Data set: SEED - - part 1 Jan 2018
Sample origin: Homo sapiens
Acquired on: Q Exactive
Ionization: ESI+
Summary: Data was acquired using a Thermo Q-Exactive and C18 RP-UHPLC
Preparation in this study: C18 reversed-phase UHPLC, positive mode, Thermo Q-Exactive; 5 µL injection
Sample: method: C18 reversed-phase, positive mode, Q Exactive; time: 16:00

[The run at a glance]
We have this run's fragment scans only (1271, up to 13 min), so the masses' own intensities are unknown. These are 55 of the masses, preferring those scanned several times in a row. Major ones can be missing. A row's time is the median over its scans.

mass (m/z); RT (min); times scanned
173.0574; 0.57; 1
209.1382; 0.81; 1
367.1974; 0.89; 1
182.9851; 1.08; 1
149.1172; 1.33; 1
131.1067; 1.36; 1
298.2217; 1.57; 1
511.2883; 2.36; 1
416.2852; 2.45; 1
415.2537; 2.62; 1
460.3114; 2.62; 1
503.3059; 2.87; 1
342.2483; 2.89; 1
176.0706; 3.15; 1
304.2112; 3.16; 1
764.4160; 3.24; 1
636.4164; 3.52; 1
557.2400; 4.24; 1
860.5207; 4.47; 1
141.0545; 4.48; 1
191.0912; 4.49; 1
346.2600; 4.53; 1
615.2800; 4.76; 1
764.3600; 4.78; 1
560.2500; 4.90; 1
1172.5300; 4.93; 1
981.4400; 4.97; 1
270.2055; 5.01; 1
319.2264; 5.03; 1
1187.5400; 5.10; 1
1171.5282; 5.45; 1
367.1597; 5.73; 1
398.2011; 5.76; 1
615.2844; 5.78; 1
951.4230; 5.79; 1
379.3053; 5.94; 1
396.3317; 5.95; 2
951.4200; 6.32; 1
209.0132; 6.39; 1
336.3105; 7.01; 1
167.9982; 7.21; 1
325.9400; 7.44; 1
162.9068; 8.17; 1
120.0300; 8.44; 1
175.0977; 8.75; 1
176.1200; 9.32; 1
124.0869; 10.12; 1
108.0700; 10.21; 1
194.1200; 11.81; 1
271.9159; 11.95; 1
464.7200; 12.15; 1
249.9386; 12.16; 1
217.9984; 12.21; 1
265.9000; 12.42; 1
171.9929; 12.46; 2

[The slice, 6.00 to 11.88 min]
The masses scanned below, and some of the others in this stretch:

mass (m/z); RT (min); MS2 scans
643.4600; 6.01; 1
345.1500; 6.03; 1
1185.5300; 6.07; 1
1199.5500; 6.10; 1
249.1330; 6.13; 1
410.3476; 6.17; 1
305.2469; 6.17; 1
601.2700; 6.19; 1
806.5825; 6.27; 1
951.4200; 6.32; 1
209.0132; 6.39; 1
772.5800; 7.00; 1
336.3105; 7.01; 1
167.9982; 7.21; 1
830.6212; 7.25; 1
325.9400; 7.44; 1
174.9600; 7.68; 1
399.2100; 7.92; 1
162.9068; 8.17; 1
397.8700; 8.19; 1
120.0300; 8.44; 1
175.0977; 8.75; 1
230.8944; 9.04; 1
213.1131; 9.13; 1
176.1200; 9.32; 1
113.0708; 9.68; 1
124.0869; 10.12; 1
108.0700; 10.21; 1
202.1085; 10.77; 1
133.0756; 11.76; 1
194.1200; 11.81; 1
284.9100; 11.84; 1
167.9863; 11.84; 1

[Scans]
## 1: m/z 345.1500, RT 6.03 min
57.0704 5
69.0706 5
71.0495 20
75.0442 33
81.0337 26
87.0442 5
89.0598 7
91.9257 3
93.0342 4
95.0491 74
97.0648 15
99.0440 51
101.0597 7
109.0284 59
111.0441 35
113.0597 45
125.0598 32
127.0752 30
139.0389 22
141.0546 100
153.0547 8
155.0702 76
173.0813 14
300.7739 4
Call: Small ions: 155.0702 C8H11O3+, 153.0547 C8H9O3+, 141.0546 C7H9O3+, 139.0389 C7H7O3+, 127.0752 C7H11O2+, 125.0598 C7H9O2+, 113.0597 C6H9O2+, 111.0441 C6H7O2+, 109.0284 C6H5O2+, 101.0597 C5H9O2+, 99.0440 C5H7O2+, 97.0648 C6H9O+, 95.0491 C6H7O+, 89.0598 C4H9O2+, 87.0442 C4H7O2+, 81.0337 C5H5O+, 75.0442 C3H7O2+, 71.0495 C4H7O+.

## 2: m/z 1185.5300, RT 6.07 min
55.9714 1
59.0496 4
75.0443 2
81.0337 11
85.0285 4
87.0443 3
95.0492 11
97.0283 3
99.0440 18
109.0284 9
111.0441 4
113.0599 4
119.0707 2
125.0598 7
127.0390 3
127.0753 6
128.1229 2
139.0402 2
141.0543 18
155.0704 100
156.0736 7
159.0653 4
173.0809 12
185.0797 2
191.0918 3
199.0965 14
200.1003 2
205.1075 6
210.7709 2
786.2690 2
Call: Small ions: 173.0809 C8H13O4+, 155.0704 C8H11O3+, 141.0543 C7H9O3+, 127.0753 C7H11O2+, 125.0598 C7H9O2+, 109.0284 C6H5O2+, 99.0440 C5H7O2+, 95.0492 C6H7O+, 81.0337 C5H5O+.

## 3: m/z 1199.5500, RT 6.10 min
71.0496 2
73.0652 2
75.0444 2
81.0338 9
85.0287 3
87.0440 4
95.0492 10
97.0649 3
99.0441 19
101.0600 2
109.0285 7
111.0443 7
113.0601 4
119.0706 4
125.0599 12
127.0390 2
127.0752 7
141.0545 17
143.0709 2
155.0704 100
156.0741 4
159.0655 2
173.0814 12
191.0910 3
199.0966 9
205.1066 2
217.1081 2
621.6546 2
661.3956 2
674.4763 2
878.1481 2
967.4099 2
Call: Small ions: 155.0704 C8H11O3+, 141.0545 C7H9O3+, 127.0752 C7H11O2+, 125.0599 C7H9O2+, 111.0443 C6H7O2+, 109.0285 C6H5O2+, 99.0441 C5H7O2+, 95.0492 C6H7O+, 81.0338 C5H5O+.

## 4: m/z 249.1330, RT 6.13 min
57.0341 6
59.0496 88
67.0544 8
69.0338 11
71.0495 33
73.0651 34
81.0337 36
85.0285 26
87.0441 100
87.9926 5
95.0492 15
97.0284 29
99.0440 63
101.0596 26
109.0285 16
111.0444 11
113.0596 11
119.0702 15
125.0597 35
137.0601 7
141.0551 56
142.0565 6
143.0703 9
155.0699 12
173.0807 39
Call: Best ion formula, uncertain: C11H21O6+. (p = 0.85).
Peak formulas, by exact mass:
173.0807: C8H13O4+ (loss of C3H8O2)
155.0699: C8H11O3+
143.0703: C7H11O3+ (loss of C4H10O3)
137.0601: C8H9O2+
125.0597: C7H9O2+
119.0702: C5H11O3+ (loss of C6H10O3)
113.0596: C6H9O2+ (loss of C5H12O4)
111.0444: C6H7O2+
109.0285: C6H5O2+
101.0596: C5H9O2+ (loss of C6H12O4)
99.0440: C5H7O2+ (loss of C6H14O4)
97.0284: C5H5O2+
95.0492: C6H7O+
87.0441: C4H7O2+ (loss of C7H14O4)
85.0285: C4H5O2+ (loss of C7H16O4)
81.0337: C5H5O+
73.0651: C4H9O+ (loss of C7H12O5)
71.0495: C4H7O+ (loss of C7H14O5)
69.0338: C4H5O+ (loss of C7H16O5)
67.0544: C5H7+ (loss of C6H14O6)
59.0496: C3H7O+ (loss of C8H14O5)
57.0341: C3H5O+ (loss of C8H16O5)

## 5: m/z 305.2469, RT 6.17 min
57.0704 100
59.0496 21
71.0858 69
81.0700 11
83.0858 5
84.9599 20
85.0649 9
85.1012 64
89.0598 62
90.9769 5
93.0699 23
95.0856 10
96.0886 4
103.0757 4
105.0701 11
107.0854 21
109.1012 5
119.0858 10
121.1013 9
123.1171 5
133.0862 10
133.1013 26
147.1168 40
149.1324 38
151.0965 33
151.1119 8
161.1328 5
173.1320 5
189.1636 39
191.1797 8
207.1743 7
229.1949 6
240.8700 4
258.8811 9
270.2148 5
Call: Likely formula C20H32O2 ([M+H]+, ion C20H33O2+). (p = 0.72).
Peak formulas, by exact mass:
229.1949: C17H25+ (loss of C3H8O2)
207.1743: C14H23O+ (loss of C6H10O)
191.1797: C14H23+ (loss of C6H10O2)
189.1636: C14H21+ (loss of C6H12O2)
173.1320: C13H17+ (loss of C7H16O2)
161.1328: C12H17+ (loss of C8H16O2)
151.1119: C10H15O+ (loss of C10H18O)
149.1324: C11H17+ (loss of C9H16O2)
147.1168: C11H15+ (loss of C9H18O2)
133.1013: C10H13+ (loss of C10H20O2)
123.1171: C9H15+ (loss of C11H18O2)
121.1013: C9H13+ (loss of C11H20O2)
119.0858: C9H11+ (loss of C11H22O2)
109.1012: C8H13+ (loss of C12H20O2)
107.0854: C8H11+ (loss of C12H22O2)
105.0701: C8H9+
103.0757: C5H11O2+
95.0856: C7H11+
93.0699: C7H9+
85.1012: C6H13+
85.0649: C5H9O+
83.0858: C6H11+
81.0700: C6H9+
71.0858: C5H11+
59.0496: C3H7O+
57.0704: C4H9+
Structure candidates for C20H32O2 [M+H]+, most likely first:
CC1=CC2(C)CCCC23C(C)CCC13COC(=O)CC(C)C: 0.08
CCC(C)(C)C(=O)OC(C)(C)C12CC(C)C=C3CC(C1)C3C2: 0.03
CCC(C)(C)C(=O)OC1(CC)CC2CC1C1C3CCC(C3)C21: 0.03
C=C(COC(=O)C(C)CC)C1CCC2(C)CCCC(=C)C2C1: 0.03
other: 0.83

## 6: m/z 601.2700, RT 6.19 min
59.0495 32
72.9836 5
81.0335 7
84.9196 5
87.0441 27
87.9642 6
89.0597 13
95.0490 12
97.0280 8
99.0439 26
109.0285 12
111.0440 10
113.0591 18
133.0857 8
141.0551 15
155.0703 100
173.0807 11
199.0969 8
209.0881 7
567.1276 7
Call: Best ion formula, uncertain: C25H45O16+. (p = 0.64).
Peak formulas, by exact mass:
199.0969: C10H15O4+
173.0807: C8H13O4+
155.0703: C8H11O3+
141.0551: C7H9O3+
133.0857: C6H13O3+
113.0591: C6H9O2+
111.0440: C6H7O2+
109.0285: C6H5O2+
99.0439: C5H7O2+
97.0280: C5H5O2+
95.0490: C6H7O+
89.0597: C4H9O2+
87.0441: C4H7O2+
81.0335: C5H5O+
59.0495: C3H7O+

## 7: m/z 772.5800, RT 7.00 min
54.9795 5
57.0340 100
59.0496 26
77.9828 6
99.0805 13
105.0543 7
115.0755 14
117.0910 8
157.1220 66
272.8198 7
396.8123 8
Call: Likely formula C39H78O13 ([M+NH4]+, ion C39H82NO13+). (p = 0.81).
Peak formulas, by exact mass:
157.1220: C9H17O2+
117.0910: C6H13O2+
115.0755: C6H11O2+
105.0543: C4H9O3+
99.0805: C6H11O+
59.0496: C3H7O+
57.0340: C3H5O+
Structure candidates for C39H78O13 [M+NH4]+, most likely first:
C=CCOCC(C)OCC(C)OCC(C)OCC(C)OCC(C)OCC(C)OCC(C)OCC(C)OCC(C)OCC(C)OCC(C)OCC(C)O (in silico): 0.13
C=CCOC(C)COC(C)COC(C)COC(C)COC(C)COC(C)COC(C)COC(C)COC(C)COC(C)COC(C)COC(C)CO (in silico): 0.06
other: 0.81

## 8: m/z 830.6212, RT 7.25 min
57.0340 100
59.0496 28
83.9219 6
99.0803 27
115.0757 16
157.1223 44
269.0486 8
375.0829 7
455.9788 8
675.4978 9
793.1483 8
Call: Best ion formula, uncertain: C42H88NO14+. (p = 0.56).
Peak formulas, by exact mass:
157.1223: C9H17O2+
115.0757: C6H11O2+
99.0803: C6H11O+
59.0496: C3H7O+
57.0340: C3H5O+
Structure candidates for C42H84O14 [M+NH4]+, most likely first:
C=CCOCC(C)OCC(C)OCC(C)OCC(C)OCC(C)OCC(C)OCC(C)OCC(C)OCC(C)OCC(C)OCC(C)OCC(C)OCC(C)O (in silico): 0.08
C=CCOC(C)COC(C)COC(C)COC(C)COC(C)COC(C)COC(C)COC(C)COC(C)COC(C)COC(C)COC(C)COC(C)CO (in silico): 0.05
other: 0.87

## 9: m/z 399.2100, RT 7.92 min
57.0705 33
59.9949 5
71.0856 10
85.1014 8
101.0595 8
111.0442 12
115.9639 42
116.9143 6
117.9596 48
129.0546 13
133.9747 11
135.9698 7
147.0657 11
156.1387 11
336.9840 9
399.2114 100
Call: Small ions: 156.1387 C9H18NO+, 129.0546 C6H9O3+, 111.0442 C6H7O2+, 101.0595 C5H9O2+, 85.1014 C6H13+, 71.0856 C5H11+, 57.0705 C4H9+.

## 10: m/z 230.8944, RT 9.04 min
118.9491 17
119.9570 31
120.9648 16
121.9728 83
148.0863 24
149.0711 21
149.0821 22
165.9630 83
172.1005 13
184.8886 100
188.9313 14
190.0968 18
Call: Likely inorganic or metal-containing ion. (p = 0.80)

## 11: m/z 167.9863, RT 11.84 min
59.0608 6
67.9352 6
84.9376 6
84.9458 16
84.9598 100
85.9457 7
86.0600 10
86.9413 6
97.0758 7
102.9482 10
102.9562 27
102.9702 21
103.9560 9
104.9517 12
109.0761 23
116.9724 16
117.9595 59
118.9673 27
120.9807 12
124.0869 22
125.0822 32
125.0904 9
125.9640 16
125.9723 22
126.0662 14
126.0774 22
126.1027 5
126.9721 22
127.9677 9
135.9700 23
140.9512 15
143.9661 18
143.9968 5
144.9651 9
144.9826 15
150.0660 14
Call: Likely inorganic or metal-containing ion. (p = 0.65)

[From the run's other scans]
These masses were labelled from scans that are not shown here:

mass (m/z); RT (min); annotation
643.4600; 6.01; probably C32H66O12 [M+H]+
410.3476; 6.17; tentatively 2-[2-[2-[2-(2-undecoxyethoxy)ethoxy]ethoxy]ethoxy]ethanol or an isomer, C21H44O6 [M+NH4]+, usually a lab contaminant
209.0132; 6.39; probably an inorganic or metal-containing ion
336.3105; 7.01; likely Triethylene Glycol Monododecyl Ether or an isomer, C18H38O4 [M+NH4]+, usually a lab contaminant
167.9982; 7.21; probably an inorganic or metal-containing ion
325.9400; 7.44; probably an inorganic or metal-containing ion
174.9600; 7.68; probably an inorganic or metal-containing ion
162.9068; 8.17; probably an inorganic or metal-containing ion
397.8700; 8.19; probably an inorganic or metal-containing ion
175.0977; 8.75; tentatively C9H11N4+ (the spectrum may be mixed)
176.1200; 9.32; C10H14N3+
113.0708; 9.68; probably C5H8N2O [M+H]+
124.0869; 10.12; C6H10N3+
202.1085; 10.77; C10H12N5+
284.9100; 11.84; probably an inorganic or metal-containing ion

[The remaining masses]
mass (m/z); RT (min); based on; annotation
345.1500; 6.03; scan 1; no label
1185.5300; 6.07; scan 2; no label
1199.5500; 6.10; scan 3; no label
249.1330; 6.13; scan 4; tentatively C11H21O6+
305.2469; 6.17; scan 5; probably C20H32O2 [M+H]+
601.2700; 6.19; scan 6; tentatively C25H45O16+
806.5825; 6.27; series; likely an ethoxylated polymer, one of a series 44.026 Da apart in neutral mass
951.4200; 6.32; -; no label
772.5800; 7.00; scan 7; probably C39H78O13 [M+NH4]+
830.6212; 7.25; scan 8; tentatively C42H88NO14+
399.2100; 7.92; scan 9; no label
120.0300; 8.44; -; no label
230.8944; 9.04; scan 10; probably an inorganic or metal-containing ion
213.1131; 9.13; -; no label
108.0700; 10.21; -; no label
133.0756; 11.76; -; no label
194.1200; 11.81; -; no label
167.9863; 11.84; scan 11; probably an inorganic or metal-containing ion